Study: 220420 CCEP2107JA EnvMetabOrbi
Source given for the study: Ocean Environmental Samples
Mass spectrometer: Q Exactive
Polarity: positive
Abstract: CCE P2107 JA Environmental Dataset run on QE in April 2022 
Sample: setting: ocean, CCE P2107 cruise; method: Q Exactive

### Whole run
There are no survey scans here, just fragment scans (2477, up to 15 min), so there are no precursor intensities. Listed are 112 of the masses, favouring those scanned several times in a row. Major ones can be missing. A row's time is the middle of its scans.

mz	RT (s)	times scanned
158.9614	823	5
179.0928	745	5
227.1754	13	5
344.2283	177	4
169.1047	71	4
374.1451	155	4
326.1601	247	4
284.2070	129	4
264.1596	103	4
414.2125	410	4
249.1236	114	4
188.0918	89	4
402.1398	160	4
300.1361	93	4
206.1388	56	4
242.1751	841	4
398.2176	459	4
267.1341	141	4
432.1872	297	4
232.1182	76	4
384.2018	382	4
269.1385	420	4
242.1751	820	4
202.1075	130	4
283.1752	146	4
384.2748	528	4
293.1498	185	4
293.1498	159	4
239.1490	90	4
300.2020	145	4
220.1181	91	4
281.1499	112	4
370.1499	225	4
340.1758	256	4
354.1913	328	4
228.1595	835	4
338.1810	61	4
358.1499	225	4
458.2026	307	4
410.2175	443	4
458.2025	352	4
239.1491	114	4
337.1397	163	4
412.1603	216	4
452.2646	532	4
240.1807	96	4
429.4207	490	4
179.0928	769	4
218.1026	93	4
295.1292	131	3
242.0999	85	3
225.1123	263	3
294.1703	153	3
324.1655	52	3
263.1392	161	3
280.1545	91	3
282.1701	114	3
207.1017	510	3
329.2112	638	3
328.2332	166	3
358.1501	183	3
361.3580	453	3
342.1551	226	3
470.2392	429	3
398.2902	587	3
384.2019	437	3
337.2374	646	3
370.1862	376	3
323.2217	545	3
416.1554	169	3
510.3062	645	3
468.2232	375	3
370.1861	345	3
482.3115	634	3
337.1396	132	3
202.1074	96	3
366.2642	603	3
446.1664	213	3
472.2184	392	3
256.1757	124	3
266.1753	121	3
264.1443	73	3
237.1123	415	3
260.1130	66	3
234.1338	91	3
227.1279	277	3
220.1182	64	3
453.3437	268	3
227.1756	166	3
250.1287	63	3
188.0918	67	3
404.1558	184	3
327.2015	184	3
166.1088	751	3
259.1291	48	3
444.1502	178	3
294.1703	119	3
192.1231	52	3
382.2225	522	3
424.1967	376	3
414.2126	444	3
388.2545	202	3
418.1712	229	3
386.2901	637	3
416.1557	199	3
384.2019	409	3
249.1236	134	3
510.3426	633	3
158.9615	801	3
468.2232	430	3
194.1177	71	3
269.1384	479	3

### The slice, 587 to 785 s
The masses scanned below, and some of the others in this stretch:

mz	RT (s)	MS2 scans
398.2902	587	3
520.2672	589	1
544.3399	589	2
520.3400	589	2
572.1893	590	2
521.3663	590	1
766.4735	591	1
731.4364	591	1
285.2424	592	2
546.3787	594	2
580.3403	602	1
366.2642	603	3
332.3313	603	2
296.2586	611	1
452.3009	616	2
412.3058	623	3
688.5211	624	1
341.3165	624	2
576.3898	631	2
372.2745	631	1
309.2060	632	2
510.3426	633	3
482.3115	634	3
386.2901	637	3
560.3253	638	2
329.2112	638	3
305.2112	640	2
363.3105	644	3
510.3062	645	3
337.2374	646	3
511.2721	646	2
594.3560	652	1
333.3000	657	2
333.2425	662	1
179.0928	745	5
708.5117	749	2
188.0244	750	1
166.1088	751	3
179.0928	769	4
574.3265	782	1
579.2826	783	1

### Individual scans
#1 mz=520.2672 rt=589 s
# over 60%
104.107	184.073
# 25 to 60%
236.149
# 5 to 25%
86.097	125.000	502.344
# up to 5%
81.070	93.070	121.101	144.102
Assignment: Candidate ion formulas, none certain: C24H43NO9P+ 0.62. Top candidate: [M+H]+ of C24H42NO9P. Under C24H43NO9P+: assigned product ions: 236.149 C10H22NO5+, 184.073 C5H15NO4P+, 125.000 C2H6O4P+, 104.107 C5H14NO+, 86.097 C5H12N+.

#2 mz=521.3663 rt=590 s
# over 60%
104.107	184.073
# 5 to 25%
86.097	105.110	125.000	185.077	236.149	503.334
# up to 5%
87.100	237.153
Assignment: Small ions: 104.107 C5H14NO+, 86.097 C5H12N+.

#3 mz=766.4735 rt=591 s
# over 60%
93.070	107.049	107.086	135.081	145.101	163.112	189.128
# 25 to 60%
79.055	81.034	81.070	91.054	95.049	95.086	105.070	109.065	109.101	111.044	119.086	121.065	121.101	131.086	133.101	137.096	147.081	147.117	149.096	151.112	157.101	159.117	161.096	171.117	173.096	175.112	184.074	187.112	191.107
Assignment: Likely formula C41H64O12 ([M+NH4]+, ion C41H68NO12+).
Peak formulas, by exact mass: 191.107: C12H15O2+ | 189.128: C13H17O+ | 187.112: C13H15O+ | 175.112: C12H15O+ | 173.096: C12H13O+ | 171.117: C13H15+ | 163.112: C11H15O+ | 161.096: C11H13O+ | 159.117: C12H15+ | 157.101: C12H13+ | 151.112: C10H15O+ | 149.096: C10H13O+ | 147.117: C11H15+ | 147.081: C10H11O+ | 145.101: C11H13+ | 137.096: C9H13O+ | 135.081: C9H11O+ | 121.101: C9H13+ | 121.065: C8H9O+ | 119.086: C9H11+ | 111.044: C6H7O2+ | 109.101: C8H13+ | 109.065: C7H9O+ | 107.086: C8H11+ | 107.049: C7H7O+ | 105.070: C8H9+ | 95.086: C7H11+ | 95.049: C6H7O+ | 93.070: C7H9+ | 91.054: C7H7+ | 81.070: C6H9+ | 81.034: C5H5O+ | 79.055: C6H7+

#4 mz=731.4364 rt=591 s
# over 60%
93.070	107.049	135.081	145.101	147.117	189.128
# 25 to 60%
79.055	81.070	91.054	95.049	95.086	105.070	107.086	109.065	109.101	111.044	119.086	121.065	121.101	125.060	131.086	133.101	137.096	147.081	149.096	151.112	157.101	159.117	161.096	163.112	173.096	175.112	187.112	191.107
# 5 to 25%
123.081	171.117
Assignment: Elutes with scan 3, and together they fit one molecule, C41H64O12, as [M+NH4]+ there and [M+H-H2O]+ here. The ion is then C41H63O11+.
Peak formulas, by exact mass: 191.107: C12H15O2+ | 189.128: C13H17O+ | 187.112: C13H15O+ | 175.112: C12H15O+ | 173.096: C12H13O+ | 171.117: C13H15+ | 163.112: C11H15O+ | 161.096: C11H13O+ | 159.117: C12H15+ | 157.101: C12H13+ | 151.112: C10H15O+ | 149.096: C10H13O+ | 147.117: C11H15+ | 147.081: C10H11O+ | 145.101: C11H13+ | 137.096: C9H13O+ | 135.081: C9H11O+ | 125.060: C7H9O2+ | 123.081: C8H11O+ | 121.101: C9H13+ | 121.065: C8H9O+ | 119.086: C9H11+ | 111.044: C6H7O2+ | 109.101: C8H13+ | 109.065: C7H9O+ | 107.086: C8H11+ | 107.049: C7H7O+ | 105.070: C8H9+ | 95.086: C7H11+ | 95.049: C6H7O+ | 93.070: C7H9+ | 91.054: C7H7+ | 81.070: C6H9+ | 79.055: C6H7+

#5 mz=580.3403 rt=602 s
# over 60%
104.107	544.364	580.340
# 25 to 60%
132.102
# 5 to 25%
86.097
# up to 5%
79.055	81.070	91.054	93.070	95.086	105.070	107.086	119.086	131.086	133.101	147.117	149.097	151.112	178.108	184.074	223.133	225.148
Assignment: Ion formula probably C30H50N3O6S+. The call may need more than this one scan.
Peak formulas, by exact mass: 580.340: C30H50N3O6S+ (precursor) | 132.102: C6H14NO2+ | 104.107: C5H14NO+ | 91.054: C7H7+ | 86.097: C5H12N+
Candidates for C30H49N3O6S [M+H]+, with the chance of each: 0.24 CC(C)=CCCC(C)=CCCC(C)=CCCC(C)=CCSCC(NC(=O)CCC(N)C(=O)O)C(=O)NCC(=O)O | 0.04 CC(C)=CCCC(C)=CCCC(C)=CCCC(C)=CCNC(CCC(=O)NC(CS)C(=O)NCC(=O)O)C(=O)O | 0.72 other

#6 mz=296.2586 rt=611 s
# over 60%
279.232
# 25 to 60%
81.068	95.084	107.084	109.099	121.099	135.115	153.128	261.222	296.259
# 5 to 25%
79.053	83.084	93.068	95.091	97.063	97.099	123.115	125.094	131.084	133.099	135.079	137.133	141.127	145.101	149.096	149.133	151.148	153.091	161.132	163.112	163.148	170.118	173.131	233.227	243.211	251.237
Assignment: The ion is C18H34NO2+. A better scan would help confirm this.

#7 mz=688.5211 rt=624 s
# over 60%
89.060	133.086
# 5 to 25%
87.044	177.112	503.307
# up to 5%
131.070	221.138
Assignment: Likely formula C34H70O12 ([M+NH4]+, ion C34H74NO12+).
Peak formulas, by exact mass: 503.307: C22H47O12+ | 177.112: C8H17O4+ | 89.060: C4H9O2+ | 87.044: C4H7O2+
Candidates for C34H70O12 [M+NH4]+, with the chance of each: 0.36 CCCCCCCCCCCCOCCOCCOCCOCCOCCOCCOCCOCCOCCOCCOCCO | 0.04 CCCCCCCCCCC(C)OCCOCCOCCOCCOCCOCCOCCOCCOCCOCCOCCO (in silico) | 0.60 other

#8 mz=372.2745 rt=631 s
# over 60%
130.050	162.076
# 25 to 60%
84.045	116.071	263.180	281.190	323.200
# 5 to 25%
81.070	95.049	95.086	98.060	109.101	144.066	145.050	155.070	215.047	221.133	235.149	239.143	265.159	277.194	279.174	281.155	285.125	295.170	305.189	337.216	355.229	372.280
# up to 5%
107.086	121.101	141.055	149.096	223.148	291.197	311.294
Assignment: Likely formula C20H37NO5 ([M+H]+, ion C20H38NO5+).
Peak formulas, by exact mass: 162.076: C6H12NO4+ | 155.070: C8H11O3+ | 149.096: C10H13O+ | 145.050: C6H9O4+ | 144.066: C6H10NO3+ | 130.050: C5H8NO3+ | 116.071: C5H10NO2+ | 109.101: C8H13+ | 107.086: C8H11+ | 98.060: C5H8NO+ | 95.086: C7H11+ | 95.049: C6H7O+ | 84.045: C4H6NO+ | 81.070: C6H9+

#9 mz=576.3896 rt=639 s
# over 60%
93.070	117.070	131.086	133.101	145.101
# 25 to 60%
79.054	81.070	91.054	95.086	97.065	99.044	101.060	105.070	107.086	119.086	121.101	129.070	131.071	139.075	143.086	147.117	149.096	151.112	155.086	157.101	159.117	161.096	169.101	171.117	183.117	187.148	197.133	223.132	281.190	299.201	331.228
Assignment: Likely formula C33H50O7 ([M+NH4]+, ion C33H54NO7+).
Peak formulas, by exact mass: 331.228: C21H31O3+ | 299.201: C20H27O2+ | 281.190: C20H25O+ | 197.133: C15H17+ | 187.148: C14H19+ | 183.117: C14H15+ | 171.117: C13H15+ | 169.101: C13H13+ | 161.096: C11H13O+ | 159.117: C12H15+ | 157.101: C12H13+ | 155.086: C12H11+ | 151.112: C10H15O+ | 149.096: C10H13O+ | 147.117: C11H15+ | 145.101: C11H13+ | 143.086: C11H11+ | 139.075: C8H11O2+ | 131.071: C6H11O3+ | 129.070: C10H9+ | 121.101: C9H13+ | 119.086: C9H11+ | 117.070: C9H9+ | 107.086: C8H11+ | 105.070: C8H9+ | 101.060: C5H9O2+ | 99.044: C5H7O2+ | 97.065: C6H9O+ | 95.086: C7H11+ | 93.070: C7H9+ | 91.054: C7H7+ | 81.070: C6H9+ | 79.054: C6H7+

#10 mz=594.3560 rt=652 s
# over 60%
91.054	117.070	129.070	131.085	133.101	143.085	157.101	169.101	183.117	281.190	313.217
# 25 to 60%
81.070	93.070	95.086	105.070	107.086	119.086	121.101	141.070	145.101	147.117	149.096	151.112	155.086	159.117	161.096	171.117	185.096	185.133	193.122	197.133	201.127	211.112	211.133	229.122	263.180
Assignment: Candidate ion formulas, none certain: C32H53NO7P+ 0.58. Under C32H53NO7P+: fragment formulas: 313.217 C21H29O2+, 281.190 C20H25O+, 263.180 C20H23+, 229.122 C15H17O2+, 211.133 C12H19O3+, 211.112 C15H15O+, 201.127 C14H17O+, 197.133 C15H17+, 193.122 C12H17O2+, 185.133 C14H17+, 185.096 C13H13O+, 183.117 C14H15+, 171.117 C13H15+, 169.101 C13H13+, 161.096 C11H13O+, 159.117 C12H15+, 157.101 C12H13+, 155.086 C12H11+, 151.112 C10H15O+, 149.096 C10H13O+, 147.117 C11H15+, 145.101 C11H13+, 143.085 C11H11+, 141.070 C11H9+, 129.070 C10H9+, 121.101 C9H13+, 119.086 C9H11+, 117.070 C9H9+, 107.086 C8H11+, 105.070 C8H9+, 95.086 C7H11+, 93.070 C7H9+, 91.054 C7H7+, 81.070 C6H9+.

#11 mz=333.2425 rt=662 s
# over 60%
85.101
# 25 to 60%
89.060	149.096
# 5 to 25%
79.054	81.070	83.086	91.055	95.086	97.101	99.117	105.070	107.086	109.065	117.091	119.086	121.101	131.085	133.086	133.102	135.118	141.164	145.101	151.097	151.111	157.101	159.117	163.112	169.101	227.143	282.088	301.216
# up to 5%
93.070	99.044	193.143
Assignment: Candidate ion formulas, none certain: C21H33O3+ 0.85. Under C21H33O3+: assigned product ions: 301.216 C20H29O2+, 169.101 C13H13+, 163.112 C11H15O+, 159.117 C12H15+, 157.101 C12H13+, 151.111 C10H15O+, 149.096 C10H13O+, 145.101 C11H13+, 141.164 C10H21+, 135.118 C10H15+, 121.101 C9H13+, 119.086 C9H11+, 117.091 C6H13O2+, 109.065 C7H9O+, 107.086 C8H11+, 105.070 C8H9+, 99.117 C7H15+, 99.044 C5H7O2+, 97.101 C7H13+, 95.086 C7H11+, 93.070 C7H9+, 91.055 C7H7+, 85.101 C6H13+, 83.086 C6H11+, 81.070 C6H9+, 79.054 C6H7+.

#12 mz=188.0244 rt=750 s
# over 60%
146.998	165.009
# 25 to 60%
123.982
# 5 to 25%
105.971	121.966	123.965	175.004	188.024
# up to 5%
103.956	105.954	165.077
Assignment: Likely iron adduct ion: FeC5H12N2O2+.

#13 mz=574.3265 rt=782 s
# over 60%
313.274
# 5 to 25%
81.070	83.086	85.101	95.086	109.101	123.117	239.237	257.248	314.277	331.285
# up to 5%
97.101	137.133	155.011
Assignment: Tentatively the lipid SQMG 16:0 (C25H48O11S, [M+NH4]+).
Peak formulas, by exact mass: 331.285: C19H39O4+ | 313.274: C19H37O3+ | 257.248: C16H33O2+ | 239.237: C16H31O+ | 123.117: C9H15+ | 109.101: C8H13+ | 97.101: C7H13+ | 95.086: C7H11+ | 85.101: C6H13+ | 83.086: C6H11+ | 81.070: C6H9+

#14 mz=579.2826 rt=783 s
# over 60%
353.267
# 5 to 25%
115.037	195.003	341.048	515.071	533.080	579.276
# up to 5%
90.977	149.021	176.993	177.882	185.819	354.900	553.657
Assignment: Comes out with scan 13, and the two masses fit one molecule, C25H48O11S, as [M+NH4]+ there and [M+Na]+ here. Tentatively the lipid SQMG 16:0 (C25H48O11S, [M+Na]+). A better scan would help confirm this.
Peak formulas, by exact mass: 579.276: C25H48NaO11S+ (precursor) | 353.267: C19H38NaO4+ | 115.037: C3H8NaO3+

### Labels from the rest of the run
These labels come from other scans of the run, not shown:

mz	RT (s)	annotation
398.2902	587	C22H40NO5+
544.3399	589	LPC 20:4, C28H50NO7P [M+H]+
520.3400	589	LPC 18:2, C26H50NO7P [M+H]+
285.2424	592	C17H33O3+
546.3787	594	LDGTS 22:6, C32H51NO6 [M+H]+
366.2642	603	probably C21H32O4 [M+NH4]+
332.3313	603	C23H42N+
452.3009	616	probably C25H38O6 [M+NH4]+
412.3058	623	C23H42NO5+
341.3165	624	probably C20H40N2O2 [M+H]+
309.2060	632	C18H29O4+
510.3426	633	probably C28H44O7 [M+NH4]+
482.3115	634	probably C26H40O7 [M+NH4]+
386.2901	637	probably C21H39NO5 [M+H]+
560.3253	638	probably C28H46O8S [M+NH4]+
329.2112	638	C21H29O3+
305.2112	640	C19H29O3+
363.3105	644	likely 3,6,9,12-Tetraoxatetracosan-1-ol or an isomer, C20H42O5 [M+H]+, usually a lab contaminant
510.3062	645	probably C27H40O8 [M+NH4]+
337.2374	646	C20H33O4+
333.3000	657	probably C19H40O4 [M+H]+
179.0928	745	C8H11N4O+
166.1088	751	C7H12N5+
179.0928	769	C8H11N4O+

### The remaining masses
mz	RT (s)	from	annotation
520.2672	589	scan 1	not assigned
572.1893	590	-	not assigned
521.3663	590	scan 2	not assigned
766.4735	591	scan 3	probably C41H64O12 [M+NH4]+
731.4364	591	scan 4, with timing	probably [M+H-H2O]+ of the molecule that gives 766.4735 (C41H64O12)
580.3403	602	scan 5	tentatively C30H50N3O6S+
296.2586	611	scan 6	probably C18H34NO2+
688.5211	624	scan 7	probably C34H70O12 [M+NH4]+, in a PEG-type series, so probably a contaminant
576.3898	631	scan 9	probably C33H50O7 [M+NH4]+
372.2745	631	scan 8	probably C20H37NO5 [M+H]+
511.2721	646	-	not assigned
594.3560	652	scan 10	not assigned
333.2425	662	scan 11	not assigned
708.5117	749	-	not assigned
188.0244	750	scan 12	probably an iron adduct ion
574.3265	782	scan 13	tentatively SQMG 16:0, C25H48O11S [M+NH4]+
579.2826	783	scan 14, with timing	probably [M+Na]+ of the molecule that gives 574.3265 (tentatively SQMG 16:0)

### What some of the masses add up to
- At 591 s, 2 masses probably come from one molecule, C41H64O12: 766.4735 [M+NH4]+ and 731.4364 [M+H-H2O]+.
- At 782 s, 2 masses probably come from one molecule, tentatively SQMG 16:0 (C25H48O11S): 574.3265 [M+NH4]+ and 579.2826 [M+Na]+.